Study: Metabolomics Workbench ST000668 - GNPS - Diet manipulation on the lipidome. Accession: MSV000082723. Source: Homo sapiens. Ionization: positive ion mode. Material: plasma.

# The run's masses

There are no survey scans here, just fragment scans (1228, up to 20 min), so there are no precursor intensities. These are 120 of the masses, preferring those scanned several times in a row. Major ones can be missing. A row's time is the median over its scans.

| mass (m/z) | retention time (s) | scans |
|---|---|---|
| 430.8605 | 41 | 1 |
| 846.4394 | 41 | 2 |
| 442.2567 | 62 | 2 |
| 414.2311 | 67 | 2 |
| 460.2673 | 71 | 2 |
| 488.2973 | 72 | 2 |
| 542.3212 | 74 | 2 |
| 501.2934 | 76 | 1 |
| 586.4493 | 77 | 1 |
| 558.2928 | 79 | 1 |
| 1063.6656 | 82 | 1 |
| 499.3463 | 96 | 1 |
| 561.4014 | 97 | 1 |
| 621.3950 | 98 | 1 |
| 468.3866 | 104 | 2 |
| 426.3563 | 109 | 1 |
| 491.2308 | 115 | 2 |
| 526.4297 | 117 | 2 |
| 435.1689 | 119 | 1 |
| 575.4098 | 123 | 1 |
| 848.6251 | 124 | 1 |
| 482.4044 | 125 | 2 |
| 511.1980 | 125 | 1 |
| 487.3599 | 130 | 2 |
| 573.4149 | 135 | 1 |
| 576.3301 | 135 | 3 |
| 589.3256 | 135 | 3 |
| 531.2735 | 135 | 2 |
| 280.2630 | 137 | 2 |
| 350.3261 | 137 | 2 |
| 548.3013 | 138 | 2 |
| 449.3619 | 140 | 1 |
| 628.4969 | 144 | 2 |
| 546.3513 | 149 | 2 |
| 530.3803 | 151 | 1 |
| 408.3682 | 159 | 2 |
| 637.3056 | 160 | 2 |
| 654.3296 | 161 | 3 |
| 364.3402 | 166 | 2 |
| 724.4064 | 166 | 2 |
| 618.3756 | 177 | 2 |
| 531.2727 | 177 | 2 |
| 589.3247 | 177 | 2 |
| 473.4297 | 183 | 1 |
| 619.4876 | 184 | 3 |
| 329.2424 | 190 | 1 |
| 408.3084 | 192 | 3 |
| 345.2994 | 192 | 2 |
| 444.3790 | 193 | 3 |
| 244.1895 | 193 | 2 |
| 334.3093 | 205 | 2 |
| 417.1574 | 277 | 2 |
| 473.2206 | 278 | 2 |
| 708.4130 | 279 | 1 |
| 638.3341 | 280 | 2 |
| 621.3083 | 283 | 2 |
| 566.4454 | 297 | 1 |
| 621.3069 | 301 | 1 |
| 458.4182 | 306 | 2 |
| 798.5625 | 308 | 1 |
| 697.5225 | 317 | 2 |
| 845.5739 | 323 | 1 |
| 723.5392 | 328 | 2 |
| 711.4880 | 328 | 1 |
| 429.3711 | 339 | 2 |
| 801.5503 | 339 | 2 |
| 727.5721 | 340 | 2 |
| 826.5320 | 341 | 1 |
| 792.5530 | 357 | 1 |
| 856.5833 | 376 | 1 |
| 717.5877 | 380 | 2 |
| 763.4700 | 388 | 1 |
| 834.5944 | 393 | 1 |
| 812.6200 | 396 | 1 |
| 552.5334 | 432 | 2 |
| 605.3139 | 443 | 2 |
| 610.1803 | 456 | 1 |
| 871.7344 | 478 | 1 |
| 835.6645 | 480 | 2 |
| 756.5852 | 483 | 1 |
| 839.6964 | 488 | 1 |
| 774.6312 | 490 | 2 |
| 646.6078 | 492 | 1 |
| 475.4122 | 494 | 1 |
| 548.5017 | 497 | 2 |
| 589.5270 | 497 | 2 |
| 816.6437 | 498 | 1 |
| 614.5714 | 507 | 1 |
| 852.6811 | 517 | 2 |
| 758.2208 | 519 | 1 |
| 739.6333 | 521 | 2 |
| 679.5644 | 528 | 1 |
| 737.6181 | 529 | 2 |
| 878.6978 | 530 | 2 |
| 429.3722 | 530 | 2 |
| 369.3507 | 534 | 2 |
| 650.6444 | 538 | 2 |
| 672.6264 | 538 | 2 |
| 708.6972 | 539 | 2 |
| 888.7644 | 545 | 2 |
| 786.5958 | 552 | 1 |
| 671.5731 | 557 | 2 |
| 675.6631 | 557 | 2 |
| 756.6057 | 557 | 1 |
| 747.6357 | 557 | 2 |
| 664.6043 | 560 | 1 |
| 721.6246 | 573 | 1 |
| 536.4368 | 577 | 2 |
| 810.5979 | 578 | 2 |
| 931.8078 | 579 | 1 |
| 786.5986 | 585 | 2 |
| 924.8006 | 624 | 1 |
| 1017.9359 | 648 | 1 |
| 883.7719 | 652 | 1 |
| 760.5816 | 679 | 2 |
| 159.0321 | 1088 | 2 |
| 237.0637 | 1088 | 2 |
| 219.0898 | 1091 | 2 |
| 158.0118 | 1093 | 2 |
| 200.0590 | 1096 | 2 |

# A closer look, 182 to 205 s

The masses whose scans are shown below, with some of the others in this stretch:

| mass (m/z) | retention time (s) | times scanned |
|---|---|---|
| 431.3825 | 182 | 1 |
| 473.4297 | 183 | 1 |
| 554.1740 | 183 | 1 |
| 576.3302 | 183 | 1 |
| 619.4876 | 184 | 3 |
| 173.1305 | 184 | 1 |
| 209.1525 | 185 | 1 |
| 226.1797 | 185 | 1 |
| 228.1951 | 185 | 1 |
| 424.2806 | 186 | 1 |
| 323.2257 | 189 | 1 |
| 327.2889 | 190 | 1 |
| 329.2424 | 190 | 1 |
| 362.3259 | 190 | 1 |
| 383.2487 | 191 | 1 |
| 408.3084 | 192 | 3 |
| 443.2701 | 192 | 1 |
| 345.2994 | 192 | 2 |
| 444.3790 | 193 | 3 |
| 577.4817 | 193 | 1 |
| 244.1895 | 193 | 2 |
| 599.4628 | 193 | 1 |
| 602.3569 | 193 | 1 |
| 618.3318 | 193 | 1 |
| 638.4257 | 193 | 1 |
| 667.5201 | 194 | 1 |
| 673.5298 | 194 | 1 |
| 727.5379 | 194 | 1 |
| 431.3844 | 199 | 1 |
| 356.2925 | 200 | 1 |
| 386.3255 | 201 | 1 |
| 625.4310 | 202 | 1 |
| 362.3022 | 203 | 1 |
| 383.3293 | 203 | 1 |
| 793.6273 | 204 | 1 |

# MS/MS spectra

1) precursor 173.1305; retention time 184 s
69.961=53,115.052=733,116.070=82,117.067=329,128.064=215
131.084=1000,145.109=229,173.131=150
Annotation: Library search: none. Formula: undetermined. Mass differences fit C3H6 to 131.084, C4H8 to 117.067.

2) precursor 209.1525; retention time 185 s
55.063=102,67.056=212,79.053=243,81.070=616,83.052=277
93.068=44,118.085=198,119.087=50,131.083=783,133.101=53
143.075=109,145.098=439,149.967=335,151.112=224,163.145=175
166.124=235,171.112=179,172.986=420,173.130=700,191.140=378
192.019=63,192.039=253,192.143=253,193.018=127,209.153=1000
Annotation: Ion formula probably C13H21O2+. Some main peaks are unassigned, so the spectrum may be mixed.

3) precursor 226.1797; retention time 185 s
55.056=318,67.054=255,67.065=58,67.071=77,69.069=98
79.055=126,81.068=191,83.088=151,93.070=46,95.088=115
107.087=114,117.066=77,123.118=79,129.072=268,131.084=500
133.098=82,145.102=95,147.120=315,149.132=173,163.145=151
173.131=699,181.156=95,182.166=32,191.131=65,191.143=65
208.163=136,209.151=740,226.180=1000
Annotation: Ion formula probably C13H24NO2+. Another ion of the same compound would help confirm this.

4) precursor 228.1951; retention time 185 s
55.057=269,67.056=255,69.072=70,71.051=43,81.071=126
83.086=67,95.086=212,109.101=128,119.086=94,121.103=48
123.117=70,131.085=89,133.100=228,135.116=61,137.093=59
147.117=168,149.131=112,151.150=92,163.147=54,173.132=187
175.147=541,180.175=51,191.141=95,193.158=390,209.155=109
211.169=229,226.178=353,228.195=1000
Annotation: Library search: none. Formula candidates: C13H26NO2+ 0.61. Top candidate: [M+H]+ of C13H25NO2. Under C13H26NO2+: fragments: 211.169 C13H23O2+, 193.158 C13H21O+, 180.175 C12H22N+, 175.147 C13H19+, 163.147 C12H19+, 147.117 C11H15+, 135.116 C10H15+, 123.117 C9H15+, 119.086 C9H11+, 109.101 C8H13+, 95.086 C7H11+, 83.086 C6H11+. Mass differences fit NH3 to 211.169, H2O + NH3 to 193.158.

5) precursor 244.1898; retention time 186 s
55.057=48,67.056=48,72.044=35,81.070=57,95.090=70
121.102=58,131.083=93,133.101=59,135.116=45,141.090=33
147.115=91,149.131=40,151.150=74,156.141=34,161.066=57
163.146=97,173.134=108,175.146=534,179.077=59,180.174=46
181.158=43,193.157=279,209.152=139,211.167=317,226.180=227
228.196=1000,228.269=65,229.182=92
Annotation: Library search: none. Formula: undetermined. Mass differences fit H2O to 226.180, H2O + NH3 to 209.152. Small ions: 81.070 C6H9+.

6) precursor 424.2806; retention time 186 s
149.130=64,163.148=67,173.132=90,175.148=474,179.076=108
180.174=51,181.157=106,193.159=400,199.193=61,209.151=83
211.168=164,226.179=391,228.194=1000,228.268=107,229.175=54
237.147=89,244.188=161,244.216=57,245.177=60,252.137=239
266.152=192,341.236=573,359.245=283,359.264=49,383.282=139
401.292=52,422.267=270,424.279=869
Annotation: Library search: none. Formula: undetermined. Small ions: 173.132 C13H17+, 163.148 C12H19+.

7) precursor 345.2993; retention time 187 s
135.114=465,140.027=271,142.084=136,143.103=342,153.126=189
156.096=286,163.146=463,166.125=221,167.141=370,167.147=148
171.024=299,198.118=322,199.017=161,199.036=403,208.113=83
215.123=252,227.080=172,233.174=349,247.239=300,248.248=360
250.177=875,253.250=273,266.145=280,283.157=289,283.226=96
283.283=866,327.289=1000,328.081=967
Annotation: Ion formula C20H41O4+; adduct and structure open. Some main peaks are unassigned, so the spectrum may be mixed.

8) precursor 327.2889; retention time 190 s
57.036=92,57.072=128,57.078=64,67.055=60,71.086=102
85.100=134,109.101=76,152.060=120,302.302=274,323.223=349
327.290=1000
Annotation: Ion formula probably C20H39O3+. A better scan would help confirm this.

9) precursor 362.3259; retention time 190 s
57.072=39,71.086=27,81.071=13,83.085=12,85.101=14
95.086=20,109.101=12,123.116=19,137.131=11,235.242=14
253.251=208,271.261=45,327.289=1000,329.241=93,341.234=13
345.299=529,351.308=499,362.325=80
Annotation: Likely the lipid MG 17:0 (C20H40O4, [M+NH4]+).
Peak assignments:
  362.325: C20H44NO4+ precursor
  345.299: C20H41O4+ (NH3 lost)
  327.289: C20H39O3+ (H2O + NH3 lost)
  271.261: C17H35O2+ (C3H9NO2 lost)
  253.251: C17H33O+

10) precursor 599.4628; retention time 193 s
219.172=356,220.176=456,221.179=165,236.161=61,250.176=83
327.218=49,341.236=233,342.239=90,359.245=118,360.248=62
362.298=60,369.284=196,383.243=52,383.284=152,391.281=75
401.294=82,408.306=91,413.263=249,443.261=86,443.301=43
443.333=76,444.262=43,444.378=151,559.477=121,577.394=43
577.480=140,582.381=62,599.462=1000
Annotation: Ion formula probably C36H64NaO5+. Another ion of the same compound would help confirm this.

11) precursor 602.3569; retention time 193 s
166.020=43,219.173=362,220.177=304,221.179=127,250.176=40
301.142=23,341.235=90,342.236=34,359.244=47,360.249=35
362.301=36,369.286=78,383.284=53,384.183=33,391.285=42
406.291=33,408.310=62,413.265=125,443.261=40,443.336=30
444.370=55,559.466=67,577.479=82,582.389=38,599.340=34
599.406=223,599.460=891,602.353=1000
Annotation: Ion formula probably C34H49N3NaO5+. Another ion of the same compound would help confirm this.

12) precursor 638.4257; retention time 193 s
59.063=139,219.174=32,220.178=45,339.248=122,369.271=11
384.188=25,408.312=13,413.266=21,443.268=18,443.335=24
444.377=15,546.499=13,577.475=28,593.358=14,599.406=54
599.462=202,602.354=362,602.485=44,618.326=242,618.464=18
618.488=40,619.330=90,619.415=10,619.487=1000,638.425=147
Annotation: Ion formula probably C36H56N5O5+. Another ion of the same compound would help confirm this. Some main peaks are unassigned, so the spectrum may be mixed.

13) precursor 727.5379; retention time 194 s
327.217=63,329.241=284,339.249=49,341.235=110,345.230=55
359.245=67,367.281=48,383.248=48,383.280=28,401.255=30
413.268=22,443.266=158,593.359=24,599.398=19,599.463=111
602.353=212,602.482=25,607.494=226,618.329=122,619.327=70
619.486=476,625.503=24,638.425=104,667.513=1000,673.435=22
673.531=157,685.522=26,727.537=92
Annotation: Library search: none. Formula candidates: C40H76N2O7P+ 0.16.

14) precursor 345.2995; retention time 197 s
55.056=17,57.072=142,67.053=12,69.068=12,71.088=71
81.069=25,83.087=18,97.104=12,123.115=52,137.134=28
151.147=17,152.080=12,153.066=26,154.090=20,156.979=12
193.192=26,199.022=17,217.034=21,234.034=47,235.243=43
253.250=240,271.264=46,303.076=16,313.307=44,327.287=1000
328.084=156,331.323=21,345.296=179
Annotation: Comes out with scan 9, and together they fit one molecule, C20H40O4, as [M+NH4]+ there and [M+H]+ here. A weak lead: MG 17:0, C20H40O4, [M+H]+. A better scan would help confirm this.
Peak assignments:
  345.296: C20H41O4+ precursor
  327.287: C20H39O3+ (H2O lost)
  253.250: C17H33O+ (C3H8O3 lost)

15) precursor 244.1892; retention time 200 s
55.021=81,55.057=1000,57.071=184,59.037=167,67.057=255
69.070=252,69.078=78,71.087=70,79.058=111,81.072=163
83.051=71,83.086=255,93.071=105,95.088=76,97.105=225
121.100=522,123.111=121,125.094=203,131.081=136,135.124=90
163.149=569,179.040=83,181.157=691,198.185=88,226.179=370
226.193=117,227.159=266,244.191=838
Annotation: Ion formula C13H26NO3+; adduct and structure open. A better scan would help confirm this.

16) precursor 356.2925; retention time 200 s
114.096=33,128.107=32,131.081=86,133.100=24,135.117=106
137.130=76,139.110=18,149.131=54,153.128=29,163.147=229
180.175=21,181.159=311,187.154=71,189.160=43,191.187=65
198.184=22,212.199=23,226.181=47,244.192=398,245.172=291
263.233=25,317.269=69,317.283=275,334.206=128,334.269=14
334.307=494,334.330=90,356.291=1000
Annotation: Ion formula C22H39NNaO+; adduct and structure open. Another ion of the same compound would help confirm this.

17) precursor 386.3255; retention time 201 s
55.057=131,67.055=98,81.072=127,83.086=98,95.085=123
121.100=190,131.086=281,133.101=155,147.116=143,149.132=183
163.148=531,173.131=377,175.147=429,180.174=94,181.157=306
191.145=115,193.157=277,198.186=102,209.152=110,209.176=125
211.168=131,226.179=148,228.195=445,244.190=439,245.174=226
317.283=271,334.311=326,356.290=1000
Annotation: Ion formula probably C22H44NO4+. A better scan would help confirm this.
Peak assignments:
  245.174: C13H25O4+ (C9H19N lost)
  244.190: C13H26NO3+ (C9H18O lost)
  228.195: C13H26NO2+ (C9H18O2 lost)
  226.179: C13H24NO2+ (C9H20O2 lost)
  211.168: C13H23O2+ (C9H21NO2 lost)
  209.152: C13H21O2+
  198.186: C12H24NO+ (C10H20O3 lost)
  193.157: C13H21O+
  180.174: C12H22N+
  175.147: C13H19+
  173.131: C13H17+
  163.148: C12H19+
  149.132: C11H17+
  147.116: C11H15+
  133.101: C10H13+
  131.086: C10H11+
  121.100: C9H13+
  95.085: C7H11+
  83.086: C6H11+

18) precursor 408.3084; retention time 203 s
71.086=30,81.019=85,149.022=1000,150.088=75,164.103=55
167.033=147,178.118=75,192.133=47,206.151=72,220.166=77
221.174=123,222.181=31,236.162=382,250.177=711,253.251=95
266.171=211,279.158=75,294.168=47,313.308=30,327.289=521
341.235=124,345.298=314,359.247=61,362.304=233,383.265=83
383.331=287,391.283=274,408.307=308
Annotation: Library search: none. Formula candidates: C22H43NNaO4+ 0.08. Mass differences fit NH3 to 391.283, CH2O2 to 362.304.

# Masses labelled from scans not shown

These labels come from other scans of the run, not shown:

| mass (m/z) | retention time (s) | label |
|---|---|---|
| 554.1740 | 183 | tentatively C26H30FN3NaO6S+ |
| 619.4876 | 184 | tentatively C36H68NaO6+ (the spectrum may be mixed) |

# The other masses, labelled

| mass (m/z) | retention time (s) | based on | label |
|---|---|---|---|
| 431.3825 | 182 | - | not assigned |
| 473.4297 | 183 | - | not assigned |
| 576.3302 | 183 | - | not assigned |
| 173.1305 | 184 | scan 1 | not assigned |
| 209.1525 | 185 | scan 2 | tentatively C13H21O2+ (the spectrum may be mixed) |
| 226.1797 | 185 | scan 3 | tentatively C13H24NO2+ |
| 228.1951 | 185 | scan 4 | not assigned |
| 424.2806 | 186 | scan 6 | not assigned |
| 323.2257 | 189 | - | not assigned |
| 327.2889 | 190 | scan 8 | tentatively C20H39O3+ |
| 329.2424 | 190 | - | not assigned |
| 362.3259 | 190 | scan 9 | likely MG 17:0, C20H40O4 [M+NH4]+ |
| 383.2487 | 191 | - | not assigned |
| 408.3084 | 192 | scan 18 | not assigned |
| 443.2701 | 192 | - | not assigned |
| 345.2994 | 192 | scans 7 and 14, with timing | probably [M+H]+ of the molecule that gives 362.3259 (likely MG 17:0) |
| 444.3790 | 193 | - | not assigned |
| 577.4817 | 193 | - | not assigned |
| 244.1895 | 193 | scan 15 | probably C13H26NO3+ |
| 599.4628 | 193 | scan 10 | tentatively C36H64NaO5+ |
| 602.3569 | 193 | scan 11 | tentatively C34H49N3NaO5+ |
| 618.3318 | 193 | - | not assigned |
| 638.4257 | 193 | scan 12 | tentatively C36H56N5O5+ (the spectrum may be mixed) |
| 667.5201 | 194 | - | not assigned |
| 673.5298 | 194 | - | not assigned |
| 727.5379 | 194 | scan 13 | not assigned |
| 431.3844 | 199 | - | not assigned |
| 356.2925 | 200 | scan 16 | probably C22H39NNaO+ |
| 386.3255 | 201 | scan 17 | tentatively C22H44NO4+ |
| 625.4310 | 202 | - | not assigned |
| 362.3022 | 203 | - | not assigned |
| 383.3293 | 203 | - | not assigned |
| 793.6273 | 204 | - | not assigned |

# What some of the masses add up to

- At 190 s, 2 masses probably come from one molecule, likely MG 17:0 (C20H40O4): 362.3259 [M+NH4]+ and 345.2994 [M+H]+.